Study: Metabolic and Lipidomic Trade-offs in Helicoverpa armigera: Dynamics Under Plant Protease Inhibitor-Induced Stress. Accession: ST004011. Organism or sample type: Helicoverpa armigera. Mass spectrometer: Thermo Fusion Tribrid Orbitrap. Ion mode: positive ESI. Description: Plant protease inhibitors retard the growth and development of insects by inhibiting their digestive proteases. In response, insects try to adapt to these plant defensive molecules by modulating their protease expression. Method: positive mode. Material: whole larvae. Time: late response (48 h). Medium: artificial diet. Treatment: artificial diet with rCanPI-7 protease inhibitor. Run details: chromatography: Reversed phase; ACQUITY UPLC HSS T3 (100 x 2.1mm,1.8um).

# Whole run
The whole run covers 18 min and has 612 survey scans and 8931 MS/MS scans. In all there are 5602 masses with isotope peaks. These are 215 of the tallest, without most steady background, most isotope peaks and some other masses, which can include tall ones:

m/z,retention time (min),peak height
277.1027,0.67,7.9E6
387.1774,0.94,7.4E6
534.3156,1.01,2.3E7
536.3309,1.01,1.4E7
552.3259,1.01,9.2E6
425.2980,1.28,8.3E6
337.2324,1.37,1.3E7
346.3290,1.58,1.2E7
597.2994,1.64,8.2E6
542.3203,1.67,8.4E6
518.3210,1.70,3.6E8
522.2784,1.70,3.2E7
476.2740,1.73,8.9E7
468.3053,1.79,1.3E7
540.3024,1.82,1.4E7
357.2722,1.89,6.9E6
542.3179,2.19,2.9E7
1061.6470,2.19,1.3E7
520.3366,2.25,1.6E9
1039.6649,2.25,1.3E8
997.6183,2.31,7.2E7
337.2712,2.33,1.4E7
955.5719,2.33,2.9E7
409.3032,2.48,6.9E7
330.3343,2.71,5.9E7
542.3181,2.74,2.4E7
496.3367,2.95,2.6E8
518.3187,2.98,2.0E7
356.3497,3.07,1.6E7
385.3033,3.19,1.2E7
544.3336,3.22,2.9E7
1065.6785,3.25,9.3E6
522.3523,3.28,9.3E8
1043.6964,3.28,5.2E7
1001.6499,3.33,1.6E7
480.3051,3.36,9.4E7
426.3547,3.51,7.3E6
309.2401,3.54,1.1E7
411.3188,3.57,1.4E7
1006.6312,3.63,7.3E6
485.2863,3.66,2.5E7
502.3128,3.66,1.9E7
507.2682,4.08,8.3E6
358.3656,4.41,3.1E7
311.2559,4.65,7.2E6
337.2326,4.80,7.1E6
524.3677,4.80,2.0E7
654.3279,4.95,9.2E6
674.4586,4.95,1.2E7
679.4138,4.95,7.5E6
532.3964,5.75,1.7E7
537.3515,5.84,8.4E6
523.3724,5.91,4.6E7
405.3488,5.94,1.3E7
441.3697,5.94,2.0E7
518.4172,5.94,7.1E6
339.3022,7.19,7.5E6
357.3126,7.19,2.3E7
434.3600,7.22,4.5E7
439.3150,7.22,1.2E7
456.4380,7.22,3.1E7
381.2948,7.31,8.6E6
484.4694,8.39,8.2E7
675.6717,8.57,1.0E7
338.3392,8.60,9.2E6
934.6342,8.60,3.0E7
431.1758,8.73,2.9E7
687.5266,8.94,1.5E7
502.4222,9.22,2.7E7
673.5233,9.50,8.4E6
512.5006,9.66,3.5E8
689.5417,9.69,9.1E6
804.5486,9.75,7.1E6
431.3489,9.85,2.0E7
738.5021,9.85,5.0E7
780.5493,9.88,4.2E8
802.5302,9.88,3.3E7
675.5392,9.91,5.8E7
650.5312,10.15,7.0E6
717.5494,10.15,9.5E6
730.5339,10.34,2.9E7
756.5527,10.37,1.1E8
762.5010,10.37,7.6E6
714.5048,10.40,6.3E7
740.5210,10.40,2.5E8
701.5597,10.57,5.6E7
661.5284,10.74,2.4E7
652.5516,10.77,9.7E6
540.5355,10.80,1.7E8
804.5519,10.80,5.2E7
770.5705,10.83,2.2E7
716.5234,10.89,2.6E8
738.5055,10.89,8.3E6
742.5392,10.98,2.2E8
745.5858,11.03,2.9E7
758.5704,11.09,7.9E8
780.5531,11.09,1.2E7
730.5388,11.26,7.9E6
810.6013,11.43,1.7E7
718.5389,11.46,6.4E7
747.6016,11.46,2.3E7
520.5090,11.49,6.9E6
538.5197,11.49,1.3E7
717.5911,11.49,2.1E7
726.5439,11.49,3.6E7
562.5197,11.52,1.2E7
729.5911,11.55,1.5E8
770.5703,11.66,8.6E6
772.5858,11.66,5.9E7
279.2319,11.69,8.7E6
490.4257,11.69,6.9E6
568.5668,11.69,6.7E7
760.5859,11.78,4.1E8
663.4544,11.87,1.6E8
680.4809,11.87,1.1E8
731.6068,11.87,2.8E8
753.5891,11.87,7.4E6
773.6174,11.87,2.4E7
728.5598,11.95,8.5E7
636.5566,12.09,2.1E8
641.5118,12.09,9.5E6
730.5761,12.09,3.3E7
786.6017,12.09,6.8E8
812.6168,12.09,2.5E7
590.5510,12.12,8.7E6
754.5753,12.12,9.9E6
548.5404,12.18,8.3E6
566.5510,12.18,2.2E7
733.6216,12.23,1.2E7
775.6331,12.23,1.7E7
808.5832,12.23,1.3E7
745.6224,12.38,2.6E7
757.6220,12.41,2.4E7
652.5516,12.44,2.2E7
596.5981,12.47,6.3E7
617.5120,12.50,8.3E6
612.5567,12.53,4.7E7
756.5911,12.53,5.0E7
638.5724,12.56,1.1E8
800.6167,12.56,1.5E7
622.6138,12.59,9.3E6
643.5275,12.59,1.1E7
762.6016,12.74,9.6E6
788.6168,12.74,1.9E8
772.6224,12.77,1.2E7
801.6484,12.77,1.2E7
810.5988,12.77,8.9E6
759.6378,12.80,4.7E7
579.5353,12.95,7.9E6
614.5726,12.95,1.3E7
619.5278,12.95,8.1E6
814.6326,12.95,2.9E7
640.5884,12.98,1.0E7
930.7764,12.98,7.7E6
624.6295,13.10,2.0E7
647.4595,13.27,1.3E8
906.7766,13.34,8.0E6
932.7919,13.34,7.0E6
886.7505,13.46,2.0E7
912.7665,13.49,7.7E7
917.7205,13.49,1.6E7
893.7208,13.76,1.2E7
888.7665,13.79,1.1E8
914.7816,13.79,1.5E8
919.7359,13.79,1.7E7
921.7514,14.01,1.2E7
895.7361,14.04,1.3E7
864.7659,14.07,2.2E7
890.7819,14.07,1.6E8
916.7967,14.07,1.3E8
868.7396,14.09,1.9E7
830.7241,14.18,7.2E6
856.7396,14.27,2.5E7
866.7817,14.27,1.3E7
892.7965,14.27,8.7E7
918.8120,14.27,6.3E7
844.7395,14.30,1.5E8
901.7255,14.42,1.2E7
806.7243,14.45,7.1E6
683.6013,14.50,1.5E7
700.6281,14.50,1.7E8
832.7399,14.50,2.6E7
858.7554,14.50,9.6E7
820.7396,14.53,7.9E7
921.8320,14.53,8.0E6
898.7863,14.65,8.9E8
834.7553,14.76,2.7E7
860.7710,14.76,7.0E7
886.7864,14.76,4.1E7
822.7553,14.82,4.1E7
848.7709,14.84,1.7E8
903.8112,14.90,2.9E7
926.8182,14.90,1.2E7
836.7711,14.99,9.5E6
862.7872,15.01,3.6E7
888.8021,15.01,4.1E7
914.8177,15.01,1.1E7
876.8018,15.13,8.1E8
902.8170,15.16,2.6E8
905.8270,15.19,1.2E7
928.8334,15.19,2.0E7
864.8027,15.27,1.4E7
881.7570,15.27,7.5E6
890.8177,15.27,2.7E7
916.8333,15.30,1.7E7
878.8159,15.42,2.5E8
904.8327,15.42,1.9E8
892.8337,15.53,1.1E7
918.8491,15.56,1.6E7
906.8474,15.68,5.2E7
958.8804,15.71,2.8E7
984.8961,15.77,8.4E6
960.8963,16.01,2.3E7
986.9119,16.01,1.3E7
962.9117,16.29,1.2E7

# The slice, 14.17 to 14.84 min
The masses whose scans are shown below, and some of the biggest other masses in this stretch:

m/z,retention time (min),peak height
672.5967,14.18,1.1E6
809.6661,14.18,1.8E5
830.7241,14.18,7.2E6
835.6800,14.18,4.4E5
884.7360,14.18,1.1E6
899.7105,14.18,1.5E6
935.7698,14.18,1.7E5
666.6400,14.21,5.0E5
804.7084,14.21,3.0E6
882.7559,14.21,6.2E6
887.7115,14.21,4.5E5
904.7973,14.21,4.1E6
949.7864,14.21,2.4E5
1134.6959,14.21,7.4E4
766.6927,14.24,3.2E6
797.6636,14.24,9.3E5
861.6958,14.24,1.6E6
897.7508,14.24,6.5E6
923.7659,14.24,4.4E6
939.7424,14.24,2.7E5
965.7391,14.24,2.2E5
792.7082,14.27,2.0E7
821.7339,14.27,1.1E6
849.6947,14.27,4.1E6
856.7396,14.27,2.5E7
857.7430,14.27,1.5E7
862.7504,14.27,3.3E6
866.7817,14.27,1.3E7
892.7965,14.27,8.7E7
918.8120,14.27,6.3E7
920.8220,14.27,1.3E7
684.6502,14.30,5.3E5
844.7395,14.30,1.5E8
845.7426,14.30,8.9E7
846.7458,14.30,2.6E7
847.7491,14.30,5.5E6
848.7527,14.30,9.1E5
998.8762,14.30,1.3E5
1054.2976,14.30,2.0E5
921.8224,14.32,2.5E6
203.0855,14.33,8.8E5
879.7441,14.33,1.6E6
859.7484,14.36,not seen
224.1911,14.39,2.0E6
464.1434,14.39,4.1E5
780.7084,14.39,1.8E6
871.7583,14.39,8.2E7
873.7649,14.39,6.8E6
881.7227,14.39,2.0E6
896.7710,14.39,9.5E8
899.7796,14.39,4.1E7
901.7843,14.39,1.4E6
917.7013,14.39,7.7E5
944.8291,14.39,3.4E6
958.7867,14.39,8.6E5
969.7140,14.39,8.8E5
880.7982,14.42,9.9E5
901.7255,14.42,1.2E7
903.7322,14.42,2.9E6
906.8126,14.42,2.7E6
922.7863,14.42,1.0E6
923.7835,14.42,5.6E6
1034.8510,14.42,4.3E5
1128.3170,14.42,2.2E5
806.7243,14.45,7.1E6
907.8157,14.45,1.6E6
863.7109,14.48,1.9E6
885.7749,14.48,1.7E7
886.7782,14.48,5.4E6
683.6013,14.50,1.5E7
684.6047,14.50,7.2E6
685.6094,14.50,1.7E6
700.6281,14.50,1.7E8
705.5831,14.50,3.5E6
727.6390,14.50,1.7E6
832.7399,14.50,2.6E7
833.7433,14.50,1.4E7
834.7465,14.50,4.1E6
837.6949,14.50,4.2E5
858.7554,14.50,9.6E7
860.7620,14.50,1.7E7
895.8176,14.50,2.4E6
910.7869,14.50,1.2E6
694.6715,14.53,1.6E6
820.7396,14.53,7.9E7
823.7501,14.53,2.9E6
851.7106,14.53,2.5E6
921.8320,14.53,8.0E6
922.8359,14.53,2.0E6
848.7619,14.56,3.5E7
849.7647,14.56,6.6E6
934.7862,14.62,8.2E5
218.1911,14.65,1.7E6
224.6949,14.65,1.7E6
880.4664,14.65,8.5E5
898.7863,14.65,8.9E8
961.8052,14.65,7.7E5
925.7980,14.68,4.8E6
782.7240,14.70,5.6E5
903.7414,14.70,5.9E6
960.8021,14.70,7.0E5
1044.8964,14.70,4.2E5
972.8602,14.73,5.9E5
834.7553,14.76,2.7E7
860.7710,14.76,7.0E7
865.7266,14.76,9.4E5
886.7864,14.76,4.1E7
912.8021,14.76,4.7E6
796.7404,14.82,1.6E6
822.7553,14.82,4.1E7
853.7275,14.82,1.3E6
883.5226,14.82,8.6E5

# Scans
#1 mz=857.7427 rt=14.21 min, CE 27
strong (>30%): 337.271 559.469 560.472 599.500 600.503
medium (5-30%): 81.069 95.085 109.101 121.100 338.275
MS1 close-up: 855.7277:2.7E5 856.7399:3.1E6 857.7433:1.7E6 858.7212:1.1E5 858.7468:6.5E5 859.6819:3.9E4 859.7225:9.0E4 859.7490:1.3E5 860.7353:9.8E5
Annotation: Best ion formula, uncertain: C54H98NO6+.

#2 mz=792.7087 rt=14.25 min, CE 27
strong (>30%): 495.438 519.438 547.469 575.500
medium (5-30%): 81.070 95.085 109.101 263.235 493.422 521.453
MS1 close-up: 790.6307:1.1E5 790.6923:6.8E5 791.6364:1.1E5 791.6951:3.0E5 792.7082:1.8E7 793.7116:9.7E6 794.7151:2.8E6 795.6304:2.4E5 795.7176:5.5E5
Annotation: [M+NH4]+ of TG 46:2, C49H90O6 (rule-based lipid annotation).
Fragment ions: 575.500 C37H67O4+ | 547.469 C35H63O4+ | 521.453 C33H61O4+ | 519.438 C33H59O4+ | 495.438 C31H59O4+ | 493.422 C31H57O4+ | 263.235 C18H31O+ | 109.101 C8H13+ | 95.085 C7H11+ | 81.070 C6H9+

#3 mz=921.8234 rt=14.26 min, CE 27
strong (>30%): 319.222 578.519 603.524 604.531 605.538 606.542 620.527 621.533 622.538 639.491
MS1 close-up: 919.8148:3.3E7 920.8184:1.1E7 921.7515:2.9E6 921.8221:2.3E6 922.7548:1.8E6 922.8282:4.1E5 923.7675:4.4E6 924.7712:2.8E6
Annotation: Ion formula C56H109N2O7+; adduct and structure open. This ion alone may not settle the call. Estimated probability 0.93.
Fragment ions: 639.491 C36H67N2O7+ | 622.538 C38H72NO5+ | 621.533 C34H73N2O7+ | 606.542 C38H72NO4+ | 605.538 C34H73N2O6+ | 604.531 C38H70NO4+ | 603.524 C34H71N2O6+

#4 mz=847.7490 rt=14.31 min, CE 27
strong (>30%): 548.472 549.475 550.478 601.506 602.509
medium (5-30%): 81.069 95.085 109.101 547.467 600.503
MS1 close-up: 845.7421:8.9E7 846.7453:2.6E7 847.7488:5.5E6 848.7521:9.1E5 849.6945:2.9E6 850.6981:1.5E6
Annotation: Ion formula C52H99N2O6+; adduct and structure open. This ion alone may not settle the call. Estimated probability 0.97.
Fragment ions: 602.509 C38H68NO4+ | 601.506 C34H69N2O6+ | 550.478 C34H64NO4+ | 109.101 C8H13+ | 95.085 C7H11+ | 81.069 C6H9+

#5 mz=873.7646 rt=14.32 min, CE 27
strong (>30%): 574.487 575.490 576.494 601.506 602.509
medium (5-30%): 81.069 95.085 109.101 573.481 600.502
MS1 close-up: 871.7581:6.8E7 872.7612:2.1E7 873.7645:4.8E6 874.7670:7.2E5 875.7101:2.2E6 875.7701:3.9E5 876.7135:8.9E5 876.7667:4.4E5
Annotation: Ion formula C54H101N2O6+; adduct and structure open. This ion alone may not settle the call. Estimated probability 0.97.
Fragment ions: 602.509 C38H68NO4+ | 601.506 C34H69N2O6+ | 576.494 C36H66NO4+ | 575.490 C32H67N2O6+ | 109.101 C8H13+ | 95.085 C7H11+ | 81.069 C6H9+

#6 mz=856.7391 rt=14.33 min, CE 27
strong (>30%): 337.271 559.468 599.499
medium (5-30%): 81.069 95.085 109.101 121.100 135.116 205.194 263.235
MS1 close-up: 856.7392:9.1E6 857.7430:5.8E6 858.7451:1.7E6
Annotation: [M+NH4]+ of TG 51:5, C54H94O6 (rule-based lipid annotation).
Fragment ions: 599.499 C39H67O4+ | 559.468 C36H63O4+ | 337.271 C21H37O3+ | 263.235 C18H31O+ | 205.194 C15H25+ | 135.116 C10H15+ | 121.100 C9H13+ | 109.101 C8H13+ | 95.085 C7H11+ | 81.069 C6H9+

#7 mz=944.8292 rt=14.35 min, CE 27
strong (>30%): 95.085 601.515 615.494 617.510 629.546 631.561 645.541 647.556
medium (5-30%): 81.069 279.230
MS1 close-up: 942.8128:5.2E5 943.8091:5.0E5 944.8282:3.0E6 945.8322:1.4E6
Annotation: Best ion formula, uncertain: C59H110NO7+.
Fragment ions: 647.556 C41H75O5+ | 645.541 C41H73O5+ | 631.561 C41H75O4+ | 629.546 C41H73O4+ | 617.510 C39H69O5+ | 615.494 C39H67O5+ | 601.515 C39H69O4+ | 279.230 C18H31O2+ | 95.085 C7H11+ | 81.069 C6H9+

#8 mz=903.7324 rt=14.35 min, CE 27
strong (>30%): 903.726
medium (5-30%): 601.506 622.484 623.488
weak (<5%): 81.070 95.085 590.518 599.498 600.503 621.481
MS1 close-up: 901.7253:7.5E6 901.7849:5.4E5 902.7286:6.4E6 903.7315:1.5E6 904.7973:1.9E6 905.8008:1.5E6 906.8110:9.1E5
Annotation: Low-mass fragments fit 95.085 C7H11+, 81.070 C6H9+. Formula: undetermined. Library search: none.

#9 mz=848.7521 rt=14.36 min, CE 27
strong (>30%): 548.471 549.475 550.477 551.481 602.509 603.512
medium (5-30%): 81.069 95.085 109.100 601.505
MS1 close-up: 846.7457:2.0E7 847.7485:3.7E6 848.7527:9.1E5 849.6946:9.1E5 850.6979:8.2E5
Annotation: Best ion formula, uncertain: C53H100NO6+. The selected precursor is its M+2 isotope peak. Estimated probability 0.79.

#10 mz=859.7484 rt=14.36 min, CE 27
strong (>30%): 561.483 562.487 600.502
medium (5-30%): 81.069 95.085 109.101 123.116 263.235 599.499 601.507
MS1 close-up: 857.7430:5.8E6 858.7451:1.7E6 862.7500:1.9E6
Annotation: Best formula C53H95NO6 as [M+NH4]+; not identified further.
Fragment ions: 263.235 C18H31O+ | 123.116 C9H15+ | 109.101 C8H13+ | 95.085 C7H11+ | 81.069 C6H9+

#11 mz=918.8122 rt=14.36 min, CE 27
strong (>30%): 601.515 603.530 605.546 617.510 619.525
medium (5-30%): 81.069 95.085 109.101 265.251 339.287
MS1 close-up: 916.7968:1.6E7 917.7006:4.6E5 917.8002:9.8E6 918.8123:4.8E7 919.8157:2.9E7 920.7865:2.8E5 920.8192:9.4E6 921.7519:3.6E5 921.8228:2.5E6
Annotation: Best ion formula, uncertain: C57H108NO7+.
Fragment ions: 619.525 C39H71O5+ | 617.510 C39H69O5+ | 605.546 C39H73O4+ | 603.530 C39H71O4+ | 601.515 C39H69O4+ | 339.287 C21H39O3+ | 265.251 C18H33O+ | 109.101 C8H13+ | 95.085 C7H11+ | 81.069 C6H9+

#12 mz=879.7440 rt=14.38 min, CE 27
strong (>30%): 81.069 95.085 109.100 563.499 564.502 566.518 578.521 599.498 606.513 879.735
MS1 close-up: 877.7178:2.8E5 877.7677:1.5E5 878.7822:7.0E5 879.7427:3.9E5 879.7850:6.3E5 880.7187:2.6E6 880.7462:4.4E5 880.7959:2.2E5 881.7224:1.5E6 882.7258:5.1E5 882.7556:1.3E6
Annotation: Best ion formula, uncertain: C57H99O6+. The spectrum may be mixed.
Fragment ions: 879.735 C57H99O6+ (precursor) | 599.498 C39H67O4+ | 563.499 C36H67O4+ | 109.100 C8H13+ | 95.085 C7H11+ | 81.069 C6H9+

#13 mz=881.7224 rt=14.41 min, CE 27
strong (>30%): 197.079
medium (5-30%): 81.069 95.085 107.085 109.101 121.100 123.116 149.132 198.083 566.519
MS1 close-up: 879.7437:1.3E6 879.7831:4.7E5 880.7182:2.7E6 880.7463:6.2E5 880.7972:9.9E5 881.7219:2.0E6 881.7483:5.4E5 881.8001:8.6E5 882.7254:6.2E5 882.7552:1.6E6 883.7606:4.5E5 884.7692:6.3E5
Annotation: Low-mass fragments fit 107.085 C8H11+, 95.085 C7H11+, 81.069 C6H9+. Formula: undetermined. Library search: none.

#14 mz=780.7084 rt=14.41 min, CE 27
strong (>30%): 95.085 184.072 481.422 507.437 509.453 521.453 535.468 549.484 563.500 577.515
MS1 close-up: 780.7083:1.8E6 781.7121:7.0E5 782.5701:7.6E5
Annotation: triacylglycerol; TG 45:1; C48H90O6; [M+NH4]+.
Fragment ions: 577.515 C37H69O4+ | 563.500 C36H67O4+ | 549.484 C35H65O4+ | 535.468 C34H63O4+ | 521.453 C33H61O4+ | 509.453 C32H61O4+ | 507.437 C32H59O4+ | 481.422 C30H57O4+ | 95.085 C7H11+

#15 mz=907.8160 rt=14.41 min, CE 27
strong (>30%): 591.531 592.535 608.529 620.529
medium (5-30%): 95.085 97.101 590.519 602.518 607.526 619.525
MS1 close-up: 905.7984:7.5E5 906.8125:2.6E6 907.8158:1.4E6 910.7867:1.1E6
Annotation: Best ion formula, uncertain: C55H107N2O7+. This ion alone may not settle the call. Estimated probability 0.88.
Fragment ions: 97.101 C7H13+ | 95.085 C7H11+

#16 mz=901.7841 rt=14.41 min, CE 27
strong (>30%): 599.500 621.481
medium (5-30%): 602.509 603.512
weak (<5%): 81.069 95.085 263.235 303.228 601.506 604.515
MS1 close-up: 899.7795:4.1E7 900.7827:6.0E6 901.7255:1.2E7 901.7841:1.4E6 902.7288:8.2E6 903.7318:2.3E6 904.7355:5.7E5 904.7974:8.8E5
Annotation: Best ion formula, uncertain: C57H105O7+. This ion alone may not settle the call. The spectrum may be mixed.

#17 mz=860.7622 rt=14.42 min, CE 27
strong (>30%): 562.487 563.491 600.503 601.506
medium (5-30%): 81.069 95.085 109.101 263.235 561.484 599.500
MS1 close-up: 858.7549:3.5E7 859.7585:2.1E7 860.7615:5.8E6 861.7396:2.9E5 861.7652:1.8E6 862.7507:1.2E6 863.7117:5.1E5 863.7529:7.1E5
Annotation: Best ion formula, uncertain: C54H100NO6+. The selected precursor is its M+2 isotope peak. Estimated probability 0.67.

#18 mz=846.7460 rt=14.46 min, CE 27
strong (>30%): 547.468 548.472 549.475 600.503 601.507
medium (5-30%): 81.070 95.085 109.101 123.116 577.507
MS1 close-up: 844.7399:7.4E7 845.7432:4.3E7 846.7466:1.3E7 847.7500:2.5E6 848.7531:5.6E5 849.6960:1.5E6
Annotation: Ion formula C53H100NO6+; adduct and structure open. Estimated probability 0.95. Likely class: Glycerolipids. This scan alone may not settle the call.
Fragment ions: 547.468 C35H63O4+ | 123.116 C9H15+ | 109.101 C8H13+ | 95.085 C7H11+ | 81.070 C6H9+

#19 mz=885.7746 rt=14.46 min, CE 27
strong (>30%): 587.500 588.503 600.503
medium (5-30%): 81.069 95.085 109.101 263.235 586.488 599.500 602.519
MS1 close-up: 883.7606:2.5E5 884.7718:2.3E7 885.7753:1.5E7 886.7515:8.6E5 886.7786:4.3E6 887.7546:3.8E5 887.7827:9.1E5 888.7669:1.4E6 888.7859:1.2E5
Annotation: Low-mass fragments fit 109.101 C8H13+, 95.085 C7H11+, 81.069 C6H9+. Formula: undetermined. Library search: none.

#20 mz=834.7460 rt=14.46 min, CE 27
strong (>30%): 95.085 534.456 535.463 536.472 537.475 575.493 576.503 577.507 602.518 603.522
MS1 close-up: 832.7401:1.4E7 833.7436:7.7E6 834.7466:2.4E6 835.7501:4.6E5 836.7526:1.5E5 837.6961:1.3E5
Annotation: Best ion formula, uncertain: C52H98NO6+. The selected precursor is its M+2 isotope peak. Estimated probability 0.67.

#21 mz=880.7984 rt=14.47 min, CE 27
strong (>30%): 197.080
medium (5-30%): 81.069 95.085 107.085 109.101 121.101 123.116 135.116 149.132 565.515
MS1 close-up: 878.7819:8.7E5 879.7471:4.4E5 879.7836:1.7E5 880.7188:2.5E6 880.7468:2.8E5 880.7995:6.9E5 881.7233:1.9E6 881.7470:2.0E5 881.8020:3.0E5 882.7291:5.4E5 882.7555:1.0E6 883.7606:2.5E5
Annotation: Low-mass fragments fit 109.101 C8H13+, 95.085 C7H11+, 81.069 C6H9+. Formula: undetermined. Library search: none. The spectrum may be mixed.

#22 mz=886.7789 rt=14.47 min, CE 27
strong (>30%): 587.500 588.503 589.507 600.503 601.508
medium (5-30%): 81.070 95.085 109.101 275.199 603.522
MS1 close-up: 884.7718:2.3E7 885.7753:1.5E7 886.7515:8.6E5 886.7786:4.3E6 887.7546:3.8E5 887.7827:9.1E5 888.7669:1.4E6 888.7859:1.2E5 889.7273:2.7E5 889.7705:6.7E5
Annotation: Best ion formula, uncertain: C56H104NO6+. This ion alone may not settle the call. Estimated probability 0.73.
Fragment ions: 587.500 C38H67O4+ | 275.199 C18H27O2+ | 109.101 C8H13+ | 95.085 C7H11+ | 81.070 C6H9+

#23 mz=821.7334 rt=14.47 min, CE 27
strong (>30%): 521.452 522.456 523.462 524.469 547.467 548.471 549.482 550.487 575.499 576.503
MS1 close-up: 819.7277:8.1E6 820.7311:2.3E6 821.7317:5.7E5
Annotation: Best ion formula, uncertain: C51H98NO6+. The selected precursor is its M+1 isotope peak. Estimated probability 0.70.

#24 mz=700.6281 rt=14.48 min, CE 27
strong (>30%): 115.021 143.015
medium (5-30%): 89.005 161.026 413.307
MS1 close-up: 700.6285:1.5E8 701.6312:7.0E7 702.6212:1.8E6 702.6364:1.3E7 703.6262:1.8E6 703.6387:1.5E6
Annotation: Best ion formula, uncertain: C42H86NO4S+. This ion alone may not settle the call. Estimated probability 0.71.
Fragment ions: 161.026 C6H9O3S+ | 143.015 C6H7O2S+ | 115.021 C5H7OS+ | 89.005 C3H5OS+

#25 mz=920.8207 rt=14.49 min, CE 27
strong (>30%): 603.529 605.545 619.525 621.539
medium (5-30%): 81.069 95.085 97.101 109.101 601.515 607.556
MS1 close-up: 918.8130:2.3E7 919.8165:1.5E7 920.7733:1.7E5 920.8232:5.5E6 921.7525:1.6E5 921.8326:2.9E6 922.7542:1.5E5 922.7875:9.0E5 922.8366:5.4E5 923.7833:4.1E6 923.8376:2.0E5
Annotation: Best ion formula, uncertain: C57H110NO7+.
Fragment ions: 621.539 C39H73O5+ | 619.525 C39H71O5+ | 605.545 C39H73O4+ | 603.529 C39H71O4+ | 109.101 C8H13+ | 97.101 C7H13+ | 95.085 C7H11+ | 81.069 C6H9+

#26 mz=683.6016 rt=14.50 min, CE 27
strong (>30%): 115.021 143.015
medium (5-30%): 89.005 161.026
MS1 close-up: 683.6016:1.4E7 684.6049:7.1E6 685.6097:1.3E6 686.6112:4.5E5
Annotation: Appears at about the same time as scan 24, and together they fit one molecule, C42H82O4S, as [M+NH4]+ there and [M+H]+ here. That would make the ion C42H83O4S+.
Fragment ions: 161.026 C6H9O3S+ | 143.015 C6H7O2S+ | 115.021 C5H7OS+ | 89.005 C3H5OS+
Possible structures for C42H82O4S [M+H]+ (probability): octadecyl 3-(3-octadecoxy-3-oxopropyl)sulfanylpropanoate, CCCCCCCCCCCCCCCCCCOC(=O)CCSCCC(=O)OCCCCCCCCCCCCCCCCCC, p=45% | CC(C)CCCCCCCCCCCCCCCOC(=O)CCSCCC(=O)OCCCCCCCCCCCCCCCC(C)C, p=4% | not listed, p=51%

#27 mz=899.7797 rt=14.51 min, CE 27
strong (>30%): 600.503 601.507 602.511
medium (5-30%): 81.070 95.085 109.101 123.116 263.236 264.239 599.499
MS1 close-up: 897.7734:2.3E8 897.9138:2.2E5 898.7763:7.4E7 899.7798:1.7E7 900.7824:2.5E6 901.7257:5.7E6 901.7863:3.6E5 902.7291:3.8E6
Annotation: Best ion formula, uncertain: C57H104NO6+. Estimated probability 0.88. Likely class: Glycerolipids. The selected precursor is its M+1 isotope peak.

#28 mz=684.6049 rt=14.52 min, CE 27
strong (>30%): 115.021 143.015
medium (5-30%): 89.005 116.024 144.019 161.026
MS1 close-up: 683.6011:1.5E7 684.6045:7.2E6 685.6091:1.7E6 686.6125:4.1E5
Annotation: Ion C42H83O4S+, likely [M+H]+ of C42H82O4S; structure open. The selected precursor is its M+1 isotope peak. Estimated probability 0.71.

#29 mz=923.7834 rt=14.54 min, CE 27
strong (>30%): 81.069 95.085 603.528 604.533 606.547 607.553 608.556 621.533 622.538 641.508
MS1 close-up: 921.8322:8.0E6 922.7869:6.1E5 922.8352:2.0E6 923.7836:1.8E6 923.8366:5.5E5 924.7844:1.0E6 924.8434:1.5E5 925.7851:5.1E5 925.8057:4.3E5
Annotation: Best ion formula, uncertain: C59H104NO6+. The selected precursor is its M+1 isotope peak. Estimated probability 0.78.

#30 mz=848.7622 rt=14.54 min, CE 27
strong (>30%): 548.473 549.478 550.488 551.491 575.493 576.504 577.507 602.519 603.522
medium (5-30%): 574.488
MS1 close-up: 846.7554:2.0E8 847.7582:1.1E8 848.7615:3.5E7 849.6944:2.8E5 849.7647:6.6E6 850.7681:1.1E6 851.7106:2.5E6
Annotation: Formula: undetermined. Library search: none.

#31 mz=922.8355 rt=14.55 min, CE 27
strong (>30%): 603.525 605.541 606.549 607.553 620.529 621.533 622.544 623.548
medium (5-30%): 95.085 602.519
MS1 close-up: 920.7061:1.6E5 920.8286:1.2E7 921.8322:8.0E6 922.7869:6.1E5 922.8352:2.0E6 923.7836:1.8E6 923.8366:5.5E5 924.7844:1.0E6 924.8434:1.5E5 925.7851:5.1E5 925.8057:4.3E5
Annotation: Ion formula C57H110NO7+; adduct and structure open. Estimated probability 0.94. Likely class: Glycerolipids. The selected precursor is its M+2 isotope peak.

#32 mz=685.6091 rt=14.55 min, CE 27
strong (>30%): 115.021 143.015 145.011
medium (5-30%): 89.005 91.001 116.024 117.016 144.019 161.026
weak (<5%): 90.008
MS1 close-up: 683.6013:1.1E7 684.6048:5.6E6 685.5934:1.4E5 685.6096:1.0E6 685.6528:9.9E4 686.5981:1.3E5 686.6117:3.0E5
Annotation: Best ion formula, uncertain: C42H83O4S+. The selected precursor is its M+2 isotope peak. Estimated probability 0.64.

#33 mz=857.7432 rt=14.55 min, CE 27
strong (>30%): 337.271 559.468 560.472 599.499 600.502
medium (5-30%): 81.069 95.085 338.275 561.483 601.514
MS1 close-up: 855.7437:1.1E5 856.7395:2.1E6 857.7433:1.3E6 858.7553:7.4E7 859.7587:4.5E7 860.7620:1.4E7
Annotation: Best ion formula, uncertain: C54H98NO6+.

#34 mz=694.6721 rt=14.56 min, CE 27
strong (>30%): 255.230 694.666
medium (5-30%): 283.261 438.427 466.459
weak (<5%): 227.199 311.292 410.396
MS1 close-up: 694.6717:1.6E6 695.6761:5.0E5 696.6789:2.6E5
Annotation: Best ion formula, uncertain: C44H88NO4+. Estimated probability 0.68. Likely class: Fatty Acyls.
Fragment ions: 694.666 C44H88NO4+ (precursor) | 466.459 C30H60NO2+ | 438.427 C28H56NO2+ | 410.396 C26H52NO2+ | 311.292 C20H39O2+ | 283.261 C18H35O2+ | 255.230 C16H31O2+

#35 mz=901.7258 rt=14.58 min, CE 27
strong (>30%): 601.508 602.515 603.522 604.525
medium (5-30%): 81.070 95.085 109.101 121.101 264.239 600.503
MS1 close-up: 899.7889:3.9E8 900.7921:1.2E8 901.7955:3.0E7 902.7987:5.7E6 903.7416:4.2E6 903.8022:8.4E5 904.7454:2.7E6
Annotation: Ion C57H98NaO6+, likely [M+Na]+ of C57H98O6; structure open. Estimated probability 0.75. The spectrum may be mixed.
Fragment ions: 601.508 C37H70NaO4+ | 121.101 C9H13+ | 109.101 C8H13+ | 95.085 C7H11+ | 81.070 C6H9+

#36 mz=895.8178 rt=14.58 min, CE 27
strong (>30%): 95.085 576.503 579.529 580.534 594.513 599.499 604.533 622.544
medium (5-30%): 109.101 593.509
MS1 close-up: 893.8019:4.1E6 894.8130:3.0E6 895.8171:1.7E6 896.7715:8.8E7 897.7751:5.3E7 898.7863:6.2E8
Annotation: Best ion formula, uncertain: C55H108NO7+.

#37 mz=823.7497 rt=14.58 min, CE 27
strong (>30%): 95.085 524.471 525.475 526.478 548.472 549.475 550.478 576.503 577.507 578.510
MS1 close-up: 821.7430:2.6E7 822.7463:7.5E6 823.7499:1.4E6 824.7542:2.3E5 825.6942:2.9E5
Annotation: Best ion formula, uncertain: C50H99N2O6+. Estimated probability 0.58.
Fragment ions: 578.510 C36H68NO4+ | 577.507 C32H69N2O6+ | 550.478 C34H64NO4+ | 549.475 C30H65N2O6+ | 526.478 C32H64NO4+ | 95.085 C7H11+

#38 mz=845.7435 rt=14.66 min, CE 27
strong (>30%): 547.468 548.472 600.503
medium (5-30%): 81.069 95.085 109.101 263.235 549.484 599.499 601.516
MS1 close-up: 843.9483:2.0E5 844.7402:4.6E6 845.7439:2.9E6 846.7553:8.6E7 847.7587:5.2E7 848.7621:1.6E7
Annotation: Best ion formula, uncertain: C53H98NO6+.

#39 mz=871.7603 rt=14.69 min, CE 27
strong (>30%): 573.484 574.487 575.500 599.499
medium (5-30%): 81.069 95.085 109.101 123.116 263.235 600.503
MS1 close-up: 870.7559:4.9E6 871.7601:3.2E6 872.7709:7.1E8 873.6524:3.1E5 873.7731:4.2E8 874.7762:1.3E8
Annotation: Best ion formula, uncertain: C55H100NO6+.

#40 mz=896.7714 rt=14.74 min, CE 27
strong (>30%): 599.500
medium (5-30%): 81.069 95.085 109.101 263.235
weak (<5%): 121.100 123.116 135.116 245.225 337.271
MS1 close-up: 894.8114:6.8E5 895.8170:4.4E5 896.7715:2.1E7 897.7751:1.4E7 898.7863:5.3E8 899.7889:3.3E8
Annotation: Comes out with scan 35, and the two masses fit one molecule, C57H98O6, as [M+Na]+ there and [M+NH4]+ here. Level 3: TG 54:6 | C57H98O6 | [M+NH4]+. Only the total of carbons and double bonds is known.
Fragment ions: 599.500 C39H67O4+ | 337.271 C21H37O3+ | 263.235 C18H31O+ | 123.116 C9H15+ | 109.101 C8H13+ | 95.085 C7H11+ | 81.069 C6H9+

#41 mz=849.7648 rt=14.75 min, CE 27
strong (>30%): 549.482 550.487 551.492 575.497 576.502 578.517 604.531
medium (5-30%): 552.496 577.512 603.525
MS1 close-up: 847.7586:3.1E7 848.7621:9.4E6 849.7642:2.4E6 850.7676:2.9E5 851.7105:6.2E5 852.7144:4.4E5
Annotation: Ion formula C53H102NO6+; adduct and structure open. Estimated probability 0.94. Likely class: Glycerolipids. The selected precursor is its M+1 isotope peak.

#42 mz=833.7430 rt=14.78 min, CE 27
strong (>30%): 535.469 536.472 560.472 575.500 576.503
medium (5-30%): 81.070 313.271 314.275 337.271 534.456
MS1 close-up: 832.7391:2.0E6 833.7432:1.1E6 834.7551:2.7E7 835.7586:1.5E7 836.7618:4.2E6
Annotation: Best ion formula, uncertain: C52H98NO6+.

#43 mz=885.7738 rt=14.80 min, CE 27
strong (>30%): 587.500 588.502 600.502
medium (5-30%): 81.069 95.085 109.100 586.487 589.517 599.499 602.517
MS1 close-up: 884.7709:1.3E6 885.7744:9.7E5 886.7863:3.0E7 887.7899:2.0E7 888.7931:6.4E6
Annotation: Best ion formula, uncertain: C56H102NO6+.

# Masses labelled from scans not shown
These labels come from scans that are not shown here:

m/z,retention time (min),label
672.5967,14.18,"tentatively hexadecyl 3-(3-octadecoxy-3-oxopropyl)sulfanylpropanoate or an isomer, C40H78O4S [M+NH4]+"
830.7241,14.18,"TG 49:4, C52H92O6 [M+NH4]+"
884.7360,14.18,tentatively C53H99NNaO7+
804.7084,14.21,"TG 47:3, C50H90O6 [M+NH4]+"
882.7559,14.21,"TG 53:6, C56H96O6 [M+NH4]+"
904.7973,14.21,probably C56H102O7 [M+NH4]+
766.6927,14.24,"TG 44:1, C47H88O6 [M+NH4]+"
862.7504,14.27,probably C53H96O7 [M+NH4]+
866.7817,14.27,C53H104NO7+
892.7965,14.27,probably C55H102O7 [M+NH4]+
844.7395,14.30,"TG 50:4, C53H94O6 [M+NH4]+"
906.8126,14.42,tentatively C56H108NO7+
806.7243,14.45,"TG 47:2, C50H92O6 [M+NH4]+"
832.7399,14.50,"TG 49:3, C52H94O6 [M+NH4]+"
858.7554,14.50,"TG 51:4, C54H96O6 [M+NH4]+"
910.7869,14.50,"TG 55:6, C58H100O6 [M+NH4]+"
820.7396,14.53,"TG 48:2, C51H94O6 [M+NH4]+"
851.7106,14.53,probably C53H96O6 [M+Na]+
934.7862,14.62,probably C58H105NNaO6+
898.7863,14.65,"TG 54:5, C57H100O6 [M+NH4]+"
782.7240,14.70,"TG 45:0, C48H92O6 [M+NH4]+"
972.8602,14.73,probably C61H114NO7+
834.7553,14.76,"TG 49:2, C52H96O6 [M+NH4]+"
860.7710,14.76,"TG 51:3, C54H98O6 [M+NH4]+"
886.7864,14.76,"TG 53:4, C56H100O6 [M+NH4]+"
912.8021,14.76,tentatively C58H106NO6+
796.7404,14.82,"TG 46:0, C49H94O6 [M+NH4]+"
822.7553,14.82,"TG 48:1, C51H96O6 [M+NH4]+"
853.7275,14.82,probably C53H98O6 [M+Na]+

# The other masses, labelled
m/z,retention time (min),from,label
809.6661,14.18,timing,probably [M+Na]+ of the molecule that gives 804.7084 (TG 47:3)
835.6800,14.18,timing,probably [M+Na]+ of the molecule that gives 830.7241 (TG 49:4)
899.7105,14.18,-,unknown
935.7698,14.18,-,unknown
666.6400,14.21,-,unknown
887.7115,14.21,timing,probably [M+Na]+ of the molecule that gives 882.7559 (TG 53:6)
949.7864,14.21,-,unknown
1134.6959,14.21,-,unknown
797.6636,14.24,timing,probably [M+Na]+ of the molecule that gives 792.7082 (TG 46:2)
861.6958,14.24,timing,probably [M+Na]+ of the molecule that gives 856.7396 (TG 51:5)
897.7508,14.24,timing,probably [M+Na]+ of the molecule that gives 892.7965 (C55H102O7)
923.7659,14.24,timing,probably [M+Na]+ of the molecule that gives 918.8120 (tentatively C57H104O7)
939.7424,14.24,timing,probably [M+K]+ of the molecule that gives 918.8120 (tentatively C57H104O7)
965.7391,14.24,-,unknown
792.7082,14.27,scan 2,"TG 46:2, C49H90O6 [M+NH4]+"
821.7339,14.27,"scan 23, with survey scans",probably an isotope peak of 818.7239
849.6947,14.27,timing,probably [M+Na]+ of the molecule that gives 844.7395 (TG 50:4)
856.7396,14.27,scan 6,"TG 51:5, C54H94O6 [M+NH4]+"
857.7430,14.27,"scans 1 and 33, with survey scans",probably an isotope peak of 856.7396
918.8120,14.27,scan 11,"tentatively C57H108NO7+, which with 923.7659 and 939.7424 fits [M+NH4]+ of C57H104O7"
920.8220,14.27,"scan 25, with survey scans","probably an isotope peak of 918.8120, and not the ion that its scan alone suggests"
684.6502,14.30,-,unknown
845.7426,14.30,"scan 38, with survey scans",probably an isotope peak of 844.7395
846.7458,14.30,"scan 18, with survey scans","probably an isotope peak of 844.7395, and not the ion that its scan alone suggests"
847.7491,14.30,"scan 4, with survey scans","probably an isotope peak of 844.7395, and not the ion that its scan alone suggests"
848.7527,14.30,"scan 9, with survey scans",probably an isotope peak of 844.7395
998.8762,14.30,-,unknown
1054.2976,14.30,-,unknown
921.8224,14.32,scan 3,probably C56H109N2O7+
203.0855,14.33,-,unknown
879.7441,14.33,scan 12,tentatively C57H99O6+ (the spectrum may be mixed)
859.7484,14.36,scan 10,"probably C53H95NO6 [M+NH4]+ (not in the survey scan, so doubtful)"
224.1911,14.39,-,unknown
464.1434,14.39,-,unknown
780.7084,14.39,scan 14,"TG 45:1, C48H90O6 [M+NH4]+"
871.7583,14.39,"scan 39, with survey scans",probably an isotope peak of 870.7551
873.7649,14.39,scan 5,probably C54H101N2O6+
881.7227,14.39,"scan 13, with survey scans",probably an isotope peak of 880.7188
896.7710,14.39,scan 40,"TG 54:6, C57H98O6 [M+NH4]+"
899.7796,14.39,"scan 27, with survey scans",probably an isotope peak of 896.7710
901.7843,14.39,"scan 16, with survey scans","probably an isotope peak of 896.7710, and not the ion that its scan alone suggests"
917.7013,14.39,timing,probably [M+K]+ of the molecule that gives 896.7710 (TG 54:6)
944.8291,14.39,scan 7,tentatively C59H110NO7+
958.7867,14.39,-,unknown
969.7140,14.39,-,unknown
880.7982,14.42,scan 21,unknown
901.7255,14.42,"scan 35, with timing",probably [M+Na]+ of the molecule that gives 896.7710 (TG 54:6)
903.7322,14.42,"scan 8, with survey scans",probably an isotope peak of 901.7255
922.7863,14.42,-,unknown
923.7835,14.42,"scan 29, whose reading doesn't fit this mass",unknown
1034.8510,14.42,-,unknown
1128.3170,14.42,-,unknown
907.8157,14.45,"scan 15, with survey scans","probably an isotope peak of 906.8126, and not the ion that its scan alone suggests"
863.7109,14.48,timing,probably [M+Na]+ of the molecule that gives 858.7554 (TG 51:4)
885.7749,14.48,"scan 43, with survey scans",probably an isotope peak of 884.7714
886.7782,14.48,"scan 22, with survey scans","probably an isotope peak of 884.7714, and not the ion that its scan alone suggests"
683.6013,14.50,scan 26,probably C42H82O4S [M+H]+
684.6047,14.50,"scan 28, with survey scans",probably an isotope peak of 683.6013
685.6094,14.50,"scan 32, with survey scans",probably an isotope peak of 683.6013
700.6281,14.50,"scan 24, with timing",probably [M+NH4]+ of the molecule that gives 683.6013 (C42H82O4S)
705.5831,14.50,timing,probably [M+Na]+ of the molecule that gives 683.6013 (C42H82O4S)
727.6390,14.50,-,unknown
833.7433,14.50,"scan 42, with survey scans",probably an isotope peak of 832.7399
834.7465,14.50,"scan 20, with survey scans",probably an isotope peak of 832.7399
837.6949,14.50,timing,probably [M+Na]+ of the molecule that gives 832.7399 (TG 49:3)
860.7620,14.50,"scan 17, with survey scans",probably an isotope peak of 858.7554
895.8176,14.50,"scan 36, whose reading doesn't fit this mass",unknown
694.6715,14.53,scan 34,tentatively C44H88NO4+
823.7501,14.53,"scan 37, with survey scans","probably an isotope peak of 820.7396, and not the ion that its scan alone suggests"
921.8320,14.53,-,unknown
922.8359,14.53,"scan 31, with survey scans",probably an isotope peak of 921.8320
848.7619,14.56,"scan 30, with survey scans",probably an isotope peak of 846.7552
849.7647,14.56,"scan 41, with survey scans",probably an isotope peak of 846.7552
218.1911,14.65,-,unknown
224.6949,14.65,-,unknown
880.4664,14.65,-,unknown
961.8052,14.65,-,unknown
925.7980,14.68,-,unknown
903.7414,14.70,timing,probably [M+Na]+ of the molecule that gives 898.7863 (TG 54:5)
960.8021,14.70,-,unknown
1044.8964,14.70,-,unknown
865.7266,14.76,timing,probably [M+Na]+ of the molecule that gives 860.7710 (TG 51:3)
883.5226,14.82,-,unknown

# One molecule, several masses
- At 14.18 min, 2 masses probably come from one molecule, TG 49:4 (C52H92O6): 830.7241 [M+NH4]+ and 835.6800 [M+Na]+.
- At 14.21 min, 2 masses probably come from one molecule, TG 53:6 (C56H96O6): 882.7559 [M+NH4]+ and 887.7115 [M+Na]+.
- At 14.21 min, 2 masses probably come from one molecule, TG 47:3 (C50H90O6): 804.7084 [M+NH4]+ and 809.6661 [M+Na]+.
- At 14.27 min, 2 masses probably come from one molecule, TG 51:5 (C54H94O6): 856.7396 [M+NH4]+ and 861.6958 [M+Na]+.
- At 14.27 min, 2 masses probably come from one molecule, TG 46:2 (C49H90O6): 792.7082 [M+NH4]+ and 797.6636 [M+Na]+.
- At 14.27 min, 2 masses probably come from one molecule, C55H102O7: 892.7965 [M+NH4]+ and 897.7508 [M+Na]+.
- At 14.27 min, 3 masses probably come from one molecule, C57H104O7: 918.8120 [M+NH4]+, 923.7659 [M+Na]+ and 939.7424 [M+K]+.
- At 14.30 min, 2 masses probably come from one molecule, TG 50:4 (C53H94O6): 844.7395 [M+NH4]+ and 849.6947 [M+Na]+.
- At 14.39 min, 3 masses probably come from one molecule, TG 54:6 (C57H98O6): 896.7710 [M+NH4]+, 901.7255 [M+Na]+ and 917.7013 [M+K]+.
- At 14.50 min, 2 masses probably come from one molecule, TG 51:4 (C54H96O6): 858.7554 [M+NH4]+ and 863.7109 [M+Na]+.
- At 14.50 min, 2 masses probably come from one molecule, TG 49:3 (C52H94O6): 832.7399 [M+NH4]+ and 837.6949 [M+Na]+.
- At 14.50 min, 3 masses probably come from one molecule, C42H82O4S: 683.6013 [M+H]+, 705.5831 [M+Na]+ and 700.6281 [M+NH4]+.
- At 14.65 min, 2 masses probably come from one molecule, TG 54:5 (C57H100O6): 898.7863 [M+NH4]+ and 903.7414 [M+Na]+.
- At 14.76 min, 2 masses probably come from one molecule, TG 51:3 (C54H98O6): 860.7710 [M+NH4]+ and 865.7266 [M+Na]+.